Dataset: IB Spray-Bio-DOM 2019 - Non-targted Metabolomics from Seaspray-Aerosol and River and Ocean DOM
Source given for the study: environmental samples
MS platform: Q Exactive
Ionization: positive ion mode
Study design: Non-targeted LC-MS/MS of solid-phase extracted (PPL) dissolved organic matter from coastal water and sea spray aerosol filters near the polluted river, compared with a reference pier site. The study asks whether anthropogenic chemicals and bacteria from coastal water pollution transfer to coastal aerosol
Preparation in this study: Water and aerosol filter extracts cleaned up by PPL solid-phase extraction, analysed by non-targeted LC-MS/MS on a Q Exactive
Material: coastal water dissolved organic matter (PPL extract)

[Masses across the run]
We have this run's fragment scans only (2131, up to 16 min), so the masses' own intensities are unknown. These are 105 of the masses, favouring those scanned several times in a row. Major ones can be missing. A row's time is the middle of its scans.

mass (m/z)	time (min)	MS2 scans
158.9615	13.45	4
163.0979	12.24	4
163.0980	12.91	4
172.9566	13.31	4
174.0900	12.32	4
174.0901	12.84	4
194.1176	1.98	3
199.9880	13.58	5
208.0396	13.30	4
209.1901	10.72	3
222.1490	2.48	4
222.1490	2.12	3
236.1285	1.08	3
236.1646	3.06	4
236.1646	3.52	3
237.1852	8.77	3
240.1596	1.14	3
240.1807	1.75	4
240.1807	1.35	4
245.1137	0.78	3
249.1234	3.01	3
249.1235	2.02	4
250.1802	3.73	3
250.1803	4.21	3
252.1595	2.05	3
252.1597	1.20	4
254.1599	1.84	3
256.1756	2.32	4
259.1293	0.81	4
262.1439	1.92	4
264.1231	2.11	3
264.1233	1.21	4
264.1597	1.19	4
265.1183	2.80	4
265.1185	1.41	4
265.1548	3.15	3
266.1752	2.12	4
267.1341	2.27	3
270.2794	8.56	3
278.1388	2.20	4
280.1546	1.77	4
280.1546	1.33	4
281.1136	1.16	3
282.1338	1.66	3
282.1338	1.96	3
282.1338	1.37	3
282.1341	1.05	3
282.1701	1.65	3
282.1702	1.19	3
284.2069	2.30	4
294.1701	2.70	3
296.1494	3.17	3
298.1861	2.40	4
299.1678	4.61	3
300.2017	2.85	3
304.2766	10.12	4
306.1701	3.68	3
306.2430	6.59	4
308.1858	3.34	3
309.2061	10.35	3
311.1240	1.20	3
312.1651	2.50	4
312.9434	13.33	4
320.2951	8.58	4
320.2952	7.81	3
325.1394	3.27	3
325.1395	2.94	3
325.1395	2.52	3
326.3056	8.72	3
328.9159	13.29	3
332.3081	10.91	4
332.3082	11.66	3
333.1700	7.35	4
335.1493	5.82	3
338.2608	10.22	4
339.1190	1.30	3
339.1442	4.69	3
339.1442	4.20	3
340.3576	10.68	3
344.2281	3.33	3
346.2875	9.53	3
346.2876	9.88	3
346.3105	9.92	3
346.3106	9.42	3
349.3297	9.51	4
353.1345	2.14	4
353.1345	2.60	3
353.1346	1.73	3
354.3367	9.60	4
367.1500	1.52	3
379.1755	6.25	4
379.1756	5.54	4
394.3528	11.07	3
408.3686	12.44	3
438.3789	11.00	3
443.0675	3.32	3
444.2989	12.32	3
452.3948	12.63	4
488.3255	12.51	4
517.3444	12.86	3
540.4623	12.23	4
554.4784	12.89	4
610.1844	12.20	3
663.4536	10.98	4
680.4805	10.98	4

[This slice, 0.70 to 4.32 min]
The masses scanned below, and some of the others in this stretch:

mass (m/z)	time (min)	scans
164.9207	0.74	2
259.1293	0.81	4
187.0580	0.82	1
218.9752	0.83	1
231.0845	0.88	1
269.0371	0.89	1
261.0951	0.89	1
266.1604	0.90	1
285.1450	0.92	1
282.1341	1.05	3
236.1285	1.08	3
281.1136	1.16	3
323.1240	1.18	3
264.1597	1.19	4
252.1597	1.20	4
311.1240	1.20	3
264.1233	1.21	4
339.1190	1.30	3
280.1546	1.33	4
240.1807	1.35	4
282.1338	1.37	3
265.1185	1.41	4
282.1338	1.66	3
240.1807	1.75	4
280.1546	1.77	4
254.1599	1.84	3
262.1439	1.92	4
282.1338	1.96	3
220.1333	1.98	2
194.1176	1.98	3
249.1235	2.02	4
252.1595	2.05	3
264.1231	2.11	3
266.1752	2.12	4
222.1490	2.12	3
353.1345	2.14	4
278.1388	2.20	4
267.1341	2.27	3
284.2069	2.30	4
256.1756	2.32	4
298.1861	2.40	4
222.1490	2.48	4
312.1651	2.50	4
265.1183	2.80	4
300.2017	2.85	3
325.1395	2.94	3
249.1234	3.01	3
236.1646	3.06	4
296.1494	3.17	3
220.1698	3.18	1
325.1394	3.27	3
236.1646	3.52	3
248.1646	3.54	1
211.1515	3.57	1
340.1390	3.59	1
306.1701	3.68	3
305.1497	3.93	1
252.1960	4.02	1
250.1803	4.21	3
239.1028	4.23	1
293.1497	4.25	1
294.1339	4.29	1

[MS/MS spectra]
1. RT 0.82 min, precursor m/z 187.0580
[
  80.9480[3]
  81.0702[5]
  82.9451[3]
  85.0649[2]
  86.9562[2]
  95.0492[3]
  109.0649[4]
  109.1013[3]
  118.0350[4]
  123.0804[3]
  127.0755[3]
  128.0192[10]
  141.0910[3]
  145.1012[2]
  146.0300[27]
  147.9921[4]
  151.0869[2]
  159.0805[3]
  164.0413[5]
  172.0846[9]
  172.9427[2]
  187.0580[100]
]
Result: Ion formula probably C6H12NaO5+. A better scan would help confirm this.

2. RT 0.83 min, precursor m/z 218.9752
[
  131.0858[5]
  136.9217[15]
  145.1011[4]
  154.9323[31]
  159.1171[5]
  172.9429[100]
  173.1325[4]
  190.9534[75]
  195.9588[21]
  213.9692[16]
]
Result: Reads as inorganic or metal-containing ion.

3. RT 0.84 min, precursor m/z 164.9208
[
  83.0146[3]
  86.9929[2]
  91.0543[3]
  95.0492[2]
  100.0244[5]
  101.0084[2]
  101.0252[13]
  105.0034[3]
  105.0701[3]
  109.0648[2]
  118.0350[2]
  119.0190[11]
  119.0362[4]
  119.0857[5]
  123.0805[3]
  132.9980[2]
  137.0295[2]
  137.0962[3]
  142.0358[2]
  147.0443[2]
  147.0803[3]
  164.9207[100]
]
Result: No formula scored well. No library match.

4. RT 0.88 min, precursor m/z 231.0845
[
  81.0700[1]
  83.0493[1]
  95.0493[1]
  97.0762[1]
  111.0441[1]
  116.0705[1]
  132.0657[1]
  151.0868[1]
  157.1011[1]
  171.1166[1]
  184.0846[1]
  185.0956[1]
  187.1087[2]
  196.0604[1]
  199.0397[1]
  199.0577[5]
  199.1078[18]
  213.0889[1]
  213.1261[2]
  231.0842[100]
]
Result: Ion formula probably C8H16NaO6+. A better scan would help confirm this.

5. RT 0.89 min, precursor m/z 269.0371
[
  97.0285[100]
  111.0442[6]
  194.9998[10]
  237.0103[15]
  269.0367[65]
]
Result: Losses from the precursor: CH4O to 237.0103. Ranked ion formulas (unconfirmed): C16H10ClO2+, score 0.09. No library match.

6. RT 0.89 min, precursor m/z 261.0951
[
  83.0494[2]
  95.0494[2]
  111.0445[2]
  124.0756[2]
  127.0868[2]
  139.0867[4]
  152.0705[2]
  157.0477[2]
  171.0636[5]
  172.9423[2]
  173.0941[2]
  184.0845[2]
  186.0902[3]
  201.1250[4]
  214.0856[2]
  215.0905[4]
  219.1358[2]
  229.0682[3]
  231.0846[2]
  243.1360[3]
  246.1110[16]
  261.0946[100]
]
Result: Losses from the precursor: CH2O to 231.0846, CH4O to 229.0682, CH2O2 to 215.0905. Fragments with one fitting formula: 152.0705 C8H10NO2+, 139.0867 C7H11N2O+, 127.0868 C6H11N2O+, 124.0756 C7H10NO+, 111.0445 C6H7O2+, 95.0494 C6H7O+, 83.0494 C5H7O+. No formula scored well. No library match.

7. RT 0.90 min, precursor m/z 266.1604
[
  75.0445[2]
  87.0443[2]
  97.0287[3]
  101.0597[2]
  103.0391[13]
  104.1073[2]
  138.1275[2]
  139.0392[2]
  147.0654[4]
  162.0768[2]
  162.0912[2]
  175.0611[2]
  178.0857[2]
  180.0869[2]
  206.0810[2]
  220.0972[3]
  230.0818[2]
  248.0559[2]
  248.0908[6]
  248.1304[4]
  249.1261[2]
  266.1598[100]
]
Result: Losses from the precursor: C6H10O5 to 104.1073. Fragments with one fitting formula: 147.0654 C6H11O4+, 104.1073 C5H14NO+, 103.0391 C4H7O3+, 101.0597 C5H9O2+, 87.0443 C4H7O2+, 75.0445 C3H7O2+. Often a marker: 104.1073 (choline); isomers are possible. No formula scored well. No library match.

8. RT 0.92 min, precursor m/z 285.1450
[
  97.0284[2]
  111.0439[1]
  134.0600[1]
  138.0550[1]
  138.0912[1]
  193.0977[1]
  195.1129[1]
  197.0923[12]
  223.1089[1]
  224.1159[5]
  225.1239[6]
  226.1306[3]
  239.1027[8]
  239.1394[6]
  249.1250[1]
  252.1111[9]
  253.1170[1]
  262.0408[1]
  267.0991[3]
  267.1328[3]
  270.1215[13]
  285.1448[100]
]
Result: Likely Palythene, CC=CNC1=C(OC)C(=NCC(=O)O)CC(O)(CO)C1 (C13H20N2O5, [M+H]+). Class: Carboxylic acids and derivatives.
Possible structures for C13H20N2O5 [M+H]+ (probability): Palythene, CC=CNC1=C(OC)C(=NCC(=O)O)CC(O)(CO)C1 0.74; none of these 0.26
Peak assignments: 285.1448 = precursor; 270.1215 = C12H18N2O5+•; 252.1111 = C12H16N2O4+•; 239.1394 = C12H19N2O3+ (loss of CH2O2); 239.1027 = C11H15N2O4+ (loss of C2H6O); 226.1306 = C11H18N2O3+•; 225.1239 = C11H17N2O3+ (piece *N=C1CC(O)(CO)CC(NC=CC)=C1OC); 224.1159 = C11H16N2O3+•; 197.0923 = C9H13N2O3+ (loss of C4H8O2); 195.1129 = C10H15N2O2+ (loss of C3H6O3); 193.0977 = C10H13N2O2+ (loss of C3H8O3); 138.0912 = C8H12NO+; 138.0550 = C7H8NO2+; 134.0600 = C8H8NO+; 111.0439 = C6H7O2+; 97.0284 = C5H5O2+

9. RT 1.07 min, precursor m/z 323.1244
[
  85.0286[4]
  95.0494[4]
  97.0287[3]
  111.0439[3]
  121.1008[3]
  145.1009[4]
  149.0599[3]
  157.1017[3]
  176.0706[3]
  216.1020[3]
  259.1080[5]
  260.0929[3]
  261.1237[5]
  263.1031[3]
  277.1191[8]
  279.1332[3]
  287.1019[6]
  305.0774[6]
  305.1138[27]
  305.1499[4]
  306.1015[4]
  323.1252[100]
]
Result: Ion formula probably C15H19N2O6+. A better scan would help confirm this.
Peak assignments: 323.1252 = precursor; 305.1138 = C15H17N2O5+ (loss of H2O); 287.1019 = C15H15N2O4+ (loss of 2 H2O); 279.1332 = C14H19N2O4+ (loss of CO2); 277.1191 = C14H17N2O4+ (loss of CH2O2); 263.1031 = C13H15N2O4+ (loss of C2H4O2); 261.1237 = C14H17N2O3+ (loss of CH2O3); 260.0929 = C14H14NO4+ (loss of CH5NO2); 259.1080 = C14H15N2O3+ (loss of CH2O2 + H2O); 216.1020 = C13H14NO2+; 176.0706 = C10H10NO2+; 157.1017 = C12H13+; 149.0599 = C9H9O2+; 145.1009 = C11H13+; 121.1008 = C9H13+; 111.0439 = C6H7O2+; 97.0287 = C5H5O2+; 95.0494 = C6H7O+; 85.0286 = C4H5O2+

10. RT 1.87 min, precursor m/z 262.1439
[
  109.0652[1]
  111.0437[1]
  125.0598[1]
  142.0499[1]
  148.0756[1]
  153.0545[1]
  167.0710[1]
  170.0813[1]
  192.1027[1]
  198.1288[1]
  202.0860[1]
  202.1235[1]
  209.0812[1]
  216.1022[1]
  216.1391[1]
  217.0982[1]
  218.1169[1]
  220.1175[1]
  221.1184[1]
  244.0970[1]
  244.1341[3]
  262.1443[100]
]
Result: Ion formula C15H20NO3+; adduct and structure open.
Peak assignments: 262.1443 = precursor; 244.1341 = C15H18NO2+ (loss of H2O); 218.1169 = C13H16NO2+ (loss of C2H4O); 216.1391 = C14H18NO+ (loss of CH2O2); 216.1022 = C13H14NO2+ (loss of C2H6O); 202.1235 = C13H16NO+ (loss of C2H4O2); 202.0860 = C12H12NO2+ (loss of C3H8O); 198.1288 = C14H16N+ (loss of CH2O2 + H2O); 192.1027 = C11H14NO2+ (loss of C4H6O); 170.0813 = C8H12NO3+ (loss of C7H8); 167.0710 = C9H11O3+ (loss of C6H9N); 153.0545 = C8H9O3+; 148.0756 = C9H10NO+; 142.0499 = C6H8NO3+; 125.0598 = C7H9O2+; 111.0437 = C6H7O2+; 109.0652 = C7H9O+

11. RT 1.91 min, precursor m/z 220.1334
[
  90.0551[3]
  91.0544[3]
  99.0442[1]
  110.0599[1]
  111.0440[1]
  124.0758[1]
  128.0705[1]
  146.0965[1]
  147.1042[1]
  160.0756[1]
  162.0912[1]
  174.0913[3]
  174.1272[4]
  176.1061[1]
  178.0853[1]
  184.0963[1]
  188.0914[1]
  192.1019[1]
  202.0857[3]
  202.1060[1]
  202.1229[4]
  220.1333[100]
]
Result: Ion formula C13H18NO2+; adduct and structure open.
Peak assignments: 220.1333 = precursor; 202.1229 = C13H16NO+ (loss of H2O); 192.1019 = C11H14NO2+ (loss of C2H4); 174.1272 = C12H16N+ (loss of CH2O2); 174.0913 = C11H12NO+ (loss of C2H6O); 162.0912 = C10H12NO+ (loss of C3H6O); 160.0756 = C10H10NO+ (loss of C3H8O); 147.1042 = C10H13N+•; 146.0965 = C10H12N+ (loss of C3H6O2); 128.0705 = C6H10NO2+ (loss of C7H8); 124.0758 = C7H10NO+ (loss of C6H8O); 111.0440 = C6H7O2+; 110.0599 = C6H8NO+; 99.0442 = C5H7O2+; 91.0544 = C7H7+; 90.0551 = C3H8NO2+

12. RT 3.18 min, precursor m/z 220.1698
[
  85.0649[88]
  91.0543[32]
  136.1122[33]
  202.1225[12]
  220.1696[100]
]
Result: Ion formula C14H22NO+; adduct and structure open.
Possible structures (probability): CC(=O)CCC[N+](C)(C)Cc1ccccc1 as [M]+ (in silico) 0.14; 5-[benzyl(ethyl)amino]pentan-2-one, CCN(CCCC(C)=O)Cc1ccccc1 as [M+H]+ 0.12; none of these 0.74
Peak assignments: 220.1696 = precursor; 136.1122 = C9H14N+ (loss of C5H8O); 91.0543 = C7H7+; 85.0649 = C5H9O+

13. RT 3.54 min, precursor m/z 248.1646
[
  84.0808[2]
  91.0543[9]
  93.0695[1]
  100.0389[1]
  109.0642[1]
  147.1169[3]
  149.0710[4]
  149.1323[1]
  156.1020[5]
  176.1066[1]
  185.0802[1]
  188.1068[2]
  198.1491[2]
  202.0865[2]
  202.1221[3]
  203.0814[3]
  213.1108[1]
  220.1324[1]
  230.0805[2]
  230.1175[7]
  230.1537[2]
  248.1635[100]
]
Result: Ion formula C15H22NO2+; adduct and structure open.
Possible structures for C15H21NO2 [M+H]+ (probability): ethyl 1-benzylpiperidine-4-carboxylate, CCOC(=O)C1CCN(Cc2ccccc2)CC1 0.18; none of these 0.82
Peak assignments: 248.1635 = precursor; 230.1537 = C15H20NO+ (loss of H2O); 220.1324 = C13H18NO2+ (loss of C2H4); 202.1221 = C13H16NO+ (loss of C2H6O); 198.1491 = C11H20NO2+ (loss of C4H2); 188.1068 = C12H14NO+ (loss of C3H8O); 176.1066 = C11H14NO+ (loss of C4H8O); 156.1020 = C8H14NO2+ (loss of C7H8); 149.1323 = C11H17+ (loss of C4H5NO2); 147.1169 = C11H15+; 109.0642 = C7H9O+; 100.0389 = C4H6NO2+; 93.0695 = C7H9+; 91.0543 = C7H7+; 84.0808 = C5H10N+

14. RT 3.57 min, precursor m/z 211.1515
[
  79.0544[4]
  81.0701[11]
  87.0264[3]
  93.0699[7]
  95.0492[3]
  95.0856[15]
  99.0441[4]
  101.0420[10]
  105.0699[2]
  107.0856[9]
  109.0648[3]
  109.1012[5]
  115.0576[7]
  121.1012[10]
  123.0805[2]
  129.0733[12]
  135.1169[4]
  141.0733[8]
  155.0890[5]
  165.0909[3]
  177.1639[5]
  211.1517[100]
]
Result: Ion formula C13H23S+; adduct and structure open.
Peak assignments: 211.1517 = precursor; 177.1639 = C13H21+ (loss of H2S); 155.0890 = C9H15S+ (loss of C4H8); 141.0733 = C8H13S+ (loss of C5H10); 135.1169 = C10H15+ (loss of C3H8S); 129.0733 = C7H13S+ (loss of C6H10); 121.1012 = C9H13+ (loss of C4H10S); 115.0576 = C6H11S+ (loss of C7H12); 109.1012 = C8H13+; 107.0856 = C8H11+; 105.0699 = C8H9+; 101.0420 = C5H9S+; 95.0856 = C7H11+; 93.0699 = C7H9+; 87.0264 = C4H7S+; 81.0701 = C6H9+; 79.0544 = C6H7+

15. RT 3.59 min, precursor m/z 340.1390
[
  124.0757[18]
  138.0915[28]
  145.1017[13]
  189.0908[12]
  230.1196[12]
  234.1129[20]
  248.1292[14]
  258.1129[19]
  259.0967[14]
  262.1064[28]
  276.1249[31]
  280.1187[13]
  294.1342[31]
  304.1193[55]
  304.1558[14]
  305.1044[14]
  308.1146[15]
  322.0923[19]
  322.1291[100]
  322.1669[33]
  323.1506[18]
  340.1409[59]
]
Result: Ion formula C16H22NO7+; adduct and structure open.
Peak assignments: 340.1409 = precursor; 322.1291 = C16H20NO6+ (loss of H2O); 294.1342 = C15H20NO5+ (loss of CH2O2); 280.1187 = C14H18NO5+ (loss of C2H4O2); 259.0967 = C15H15O4+; 258.1129 = C15H16NO3+; 248.1292 = C14H18NO3+ (loss of C2H4O4); 234.1129 = C13H16NO3+; 189.0908 = C12H13O2+; 145.1017 = C11H13+; 138.0915 = C8H12NO+; 124.0757 = C7H10NO+

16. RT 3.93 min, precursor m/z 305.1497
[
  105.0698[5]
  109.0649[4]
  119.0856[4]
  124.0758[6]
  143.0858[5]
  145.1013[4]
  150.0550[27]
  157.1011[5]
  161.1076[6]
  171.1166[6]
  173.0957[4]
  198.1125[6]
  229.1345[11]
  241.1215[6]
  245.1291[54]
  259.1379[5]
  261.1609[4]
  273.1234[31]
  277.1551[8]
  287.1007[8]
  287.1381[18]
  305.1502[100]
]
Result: C16H21N2O4+; most likely C16H20N2O4 as [M+H]+. No structure assigned.
Peak assignments: 305.1502 = precursor; 277.1551 = C15H21N2O3+ (loss of CO); 273.1234 = C15H17N2O3+ (loss of CH4O); 261.1609 = C15H21N2O2+ (loss of CO2); 245.1291 = C14H17N2O2+ (loss of C2H4O2); 229.1345 = C14H17N2O+ (loss of C2H4O3); 198.1125 = C10H16NO3+; 173.0957 = C12H13O+; 171.1166 = C13H15+; 161.1076 = C10H13N2+; 157.1011 = C12H13+; 150.0550 = C8H8NO2+; 145.1013 = C11H13+; 143.0858 = C11H11+; 124.0758 = C7H10NO+; 119.0856 = C9H11+; 109.0649 = C7H9O+; 105.0698 = C8H9+

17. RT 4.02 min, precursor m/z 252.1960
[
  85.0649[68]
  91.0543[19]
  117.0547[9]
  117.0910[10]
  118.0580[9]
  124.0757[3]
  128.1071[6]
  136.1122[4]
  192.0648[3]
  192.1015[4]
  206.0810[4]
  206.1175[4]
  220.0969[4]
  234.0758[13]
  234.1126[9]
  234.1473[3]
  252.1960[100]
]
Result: Ion formula C15H26NO2+; adduct and structure open.
Peak assignments: 252.1960 = precursor; 136.1122 = C9H14N+; 128.1071 = C7H14NO+; 124.0757 = C7H10NO+; 117.0910 = C6H13O2+; 91.0543 = C7H7+; 85.0649 = C5H9O+

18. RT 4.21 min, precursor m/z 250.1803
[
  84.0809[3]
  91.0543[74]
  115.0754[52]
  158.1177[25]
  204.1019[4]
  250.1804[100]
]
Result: C15H24NO2+; most likely C15H24NO2 as [M]+. No structure assigned.
Possible structures for C15H24NO2 [M]+ (probability): COC(=O)CCCC[N+](C)(C)Cc1ccccc1 (in silico) 0.08; C[N+](C)(CCCCCC(=O)O)Cc1ccccc1 (in silico) 0.03; benzyl-dimethyl-(3-propanoyloxypropyl)azanium, CCC(=O)OCCC[N+](C)(C)Cc1ccccc1 0.03; none of these 0.86
Peak assignments: 250.1804 = precursor; 158.1177 = C8H16NO2+ (loss of C7H8); 115.0754 = C6H11O2+; 91.0543 = C7H7+; 84.0809 = C5H10N+

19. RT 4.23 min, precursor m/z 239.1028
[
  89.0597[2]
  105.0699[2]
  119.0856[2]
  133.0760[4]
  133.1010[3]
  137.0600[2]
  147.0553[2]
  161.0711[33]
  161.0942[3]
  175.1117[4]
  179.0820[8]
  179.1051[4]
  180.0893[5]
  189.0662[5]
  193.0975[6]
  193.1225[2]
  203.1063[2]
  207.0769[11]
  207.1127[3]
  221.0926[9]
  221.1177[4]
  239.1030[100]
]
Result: Ion formula C11H15N2O4+; adduct and structure open.
Peak assignments: 239.1030 = precursor; 221.0926 = C11H13N2O3+ (loss of H2O); 207.0769 = C10H11N2O3+ (loss of CH4O); 193.0975 = C10H13N2O2+ (loss of CH2O2); 189.0662 = C10H9N2O2+; 180.0893 = C9H12N2O2+•; 179.0820 = C9H11N2O2+ (loss of C2H4O2); 161.0711 = C9H9N2O+ (loss of C2H6O3); 147.0553 = C8H7N2O+ (loss of C3H8O3); 137.0600 = C8H9O2+; 133.1010 = C10H13+; 133.0760 = C8H9N2+; 119.0856 = C9H11+; 105.0699 = C8H9+; 89.0597 = C4H9O2+

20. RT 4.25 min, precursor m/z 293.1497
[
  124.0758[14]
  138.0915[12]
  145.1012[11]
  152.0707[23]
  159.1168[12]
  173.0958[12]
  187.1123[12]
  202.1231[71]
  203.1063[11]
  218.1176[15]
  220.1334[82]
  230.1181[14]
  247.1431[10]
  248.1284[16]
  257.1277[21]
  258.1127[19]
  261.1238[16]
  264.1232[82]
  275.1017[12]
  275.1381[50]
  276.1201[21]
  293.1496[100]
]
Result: C15H21N2O4+; most likely C15H20N2O4 as [M+H]+. No structure assigned.
Peak assignments: 293.1496 = precursor; 264.1232 = C14H18NO4+ (loss of CH3N); 261.1238 = C14H17N2O3+ (loss of CH4O); 258.1127 = C15H16NO3+ (loss of H2O + NH3); 257.1277 = C15H17N2O2+ (loss of 2 H2O); 248.1284 = C14H18NO3+ (loss of CH3NO); 230.1181 = C14H16NO2+ (loss of CH5NO2); 220.1334 = C13H18NO2+ (loss of C2H3NO2); 218.1176 = C13H16NO2+ (loss of C2H5NO2); 203.1063 = C13H15O2+ (loss of C2H6N2O2); 202.1231 = C13H16NO+ (loss of C2H5NO3); 187.1123 = C13H15O+; 173.0958 = C12H13O+; 159.1168 = C12H15+; 152.0707 = C8H10NO2+; 145.1012 = C11H13+; 138.0915 = C8H12NO+; 124.0758 = C7H10NO+

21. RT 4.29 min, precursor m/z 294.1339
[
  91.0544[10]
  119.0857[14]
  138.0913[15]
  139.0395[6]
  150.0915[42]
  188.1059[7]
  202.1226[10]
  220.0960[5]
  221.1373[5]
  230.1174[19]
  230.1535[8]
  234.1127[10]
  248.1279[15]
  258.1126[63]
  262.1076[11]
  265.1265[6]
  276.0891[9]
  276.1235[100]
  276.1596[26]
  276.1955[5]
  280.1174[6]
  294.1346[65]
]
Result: C15H20NO5+; most likely C15H19NO5 as [M+H]+. No structure assigned.
Peak assignments: 294.1346 = precursor; 280.1174 = C14H18NO5+ (loss of CH2); 276.1235 = C15H18NO4+ (loss of H2O); 262.1076 = C14H16NO4+ (loss of CH4O); 258.1126 = C15H16NO3+ (loss of 2 H2O); 248.1279 = C14H18NO3+ (loss of CH2O2); 234.1127 = C13H16NO3+ (loss of C2H4O2); 230.1174 = C14H16NO2+ (loss of CH2O2 + H2O); 202.1226 = C13H16NO+ (loss of C2H4O4); 150.0915 = C9H12NO+; 139.0395 = C7H7O3+; 138.0913 = C8H12NO+; 119.0857 = C9H11+; 91.0544 = C7H7+

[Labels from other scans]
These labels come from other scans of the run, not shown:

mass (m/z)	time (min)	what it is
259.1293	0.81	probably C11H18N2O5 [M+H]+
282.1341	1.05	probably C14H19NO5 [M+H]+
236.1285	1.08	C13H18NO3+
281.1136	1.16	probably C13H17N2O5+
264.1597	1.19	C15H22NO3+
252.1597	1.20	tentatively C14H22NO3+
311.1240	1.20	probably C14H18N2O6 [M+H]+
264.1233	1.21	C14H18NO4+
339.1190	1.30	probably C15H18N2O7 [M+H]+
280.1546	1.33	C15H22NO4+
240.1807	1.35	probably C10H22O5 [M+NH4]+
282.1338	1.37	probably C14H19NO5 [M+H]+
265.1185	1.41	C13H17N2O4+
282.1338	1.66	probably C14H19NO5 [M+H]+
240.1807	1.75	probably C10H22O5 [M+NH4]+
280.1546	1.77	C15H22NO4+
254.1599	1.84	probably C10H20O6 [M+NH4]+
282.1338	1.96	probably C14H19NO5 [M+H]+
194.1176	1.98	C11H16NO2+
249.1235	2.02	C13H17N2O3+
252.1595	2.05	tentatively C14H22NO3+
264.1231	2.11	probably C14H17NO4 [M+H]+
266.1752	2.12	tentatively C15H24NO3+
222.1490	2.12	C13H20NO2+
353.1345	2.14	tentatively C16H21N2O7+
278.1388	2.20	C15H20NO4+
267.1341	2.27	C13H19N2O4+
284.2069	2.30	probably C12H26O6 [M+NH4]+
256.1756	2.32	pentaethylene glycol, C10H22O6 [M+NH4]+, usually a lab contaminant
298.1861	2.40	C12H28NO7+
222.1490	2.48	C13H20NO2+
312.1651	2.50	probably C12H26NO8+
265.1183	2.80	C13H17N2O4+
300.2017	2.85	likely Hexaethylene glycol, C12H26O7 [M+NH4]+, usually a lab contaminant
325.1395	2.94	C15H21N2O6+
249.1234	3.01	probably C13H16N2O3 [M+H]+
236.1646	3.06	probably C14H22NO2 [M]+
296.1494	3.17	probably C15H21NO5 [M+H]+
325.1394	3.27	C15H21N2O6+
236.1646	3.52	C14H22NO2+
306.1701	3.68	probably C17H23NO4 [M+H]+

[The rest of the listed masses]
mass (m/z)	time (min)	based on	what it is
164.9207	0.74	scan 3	unknown
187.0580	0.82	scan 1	tentatively C6H12NaO5+
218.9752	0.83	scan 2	probably an inorganic or metal-containing ion
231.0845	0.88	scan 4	tentatively C8H16NaO6+
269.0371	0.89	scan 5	unknown
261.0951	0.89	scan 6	unknown
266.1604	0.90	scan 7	unknown
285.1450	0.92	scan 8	likely Palythene, C13H20N2O5 [M+H]+
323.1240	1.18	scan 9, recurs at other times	tentatively C15H19N2O6+ (perhaps background, or a peak's tail)
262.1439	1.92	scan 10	C15H20NO3+
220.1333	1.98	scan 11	C13H18NO2+
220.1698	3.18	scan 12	C14H22NO+
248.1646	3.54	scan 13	C15H22NO2+
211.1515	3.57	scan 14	C13H23S+
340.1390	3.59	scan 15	C16H22NO7+
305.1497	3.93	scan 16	probably C16H20N2O4 [M+H]+
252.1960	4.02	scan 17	C15H26NO2+
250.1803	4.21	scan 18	probably C15H24NO2 [M]+
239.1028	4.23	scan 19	C11H15N2O4+
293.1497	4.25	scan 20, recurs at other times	probably C15H20N2O4 [M+H]+ (perhaps background, or a peak's tail)
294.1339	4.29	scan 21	probably C15H19NO5 [M+H]+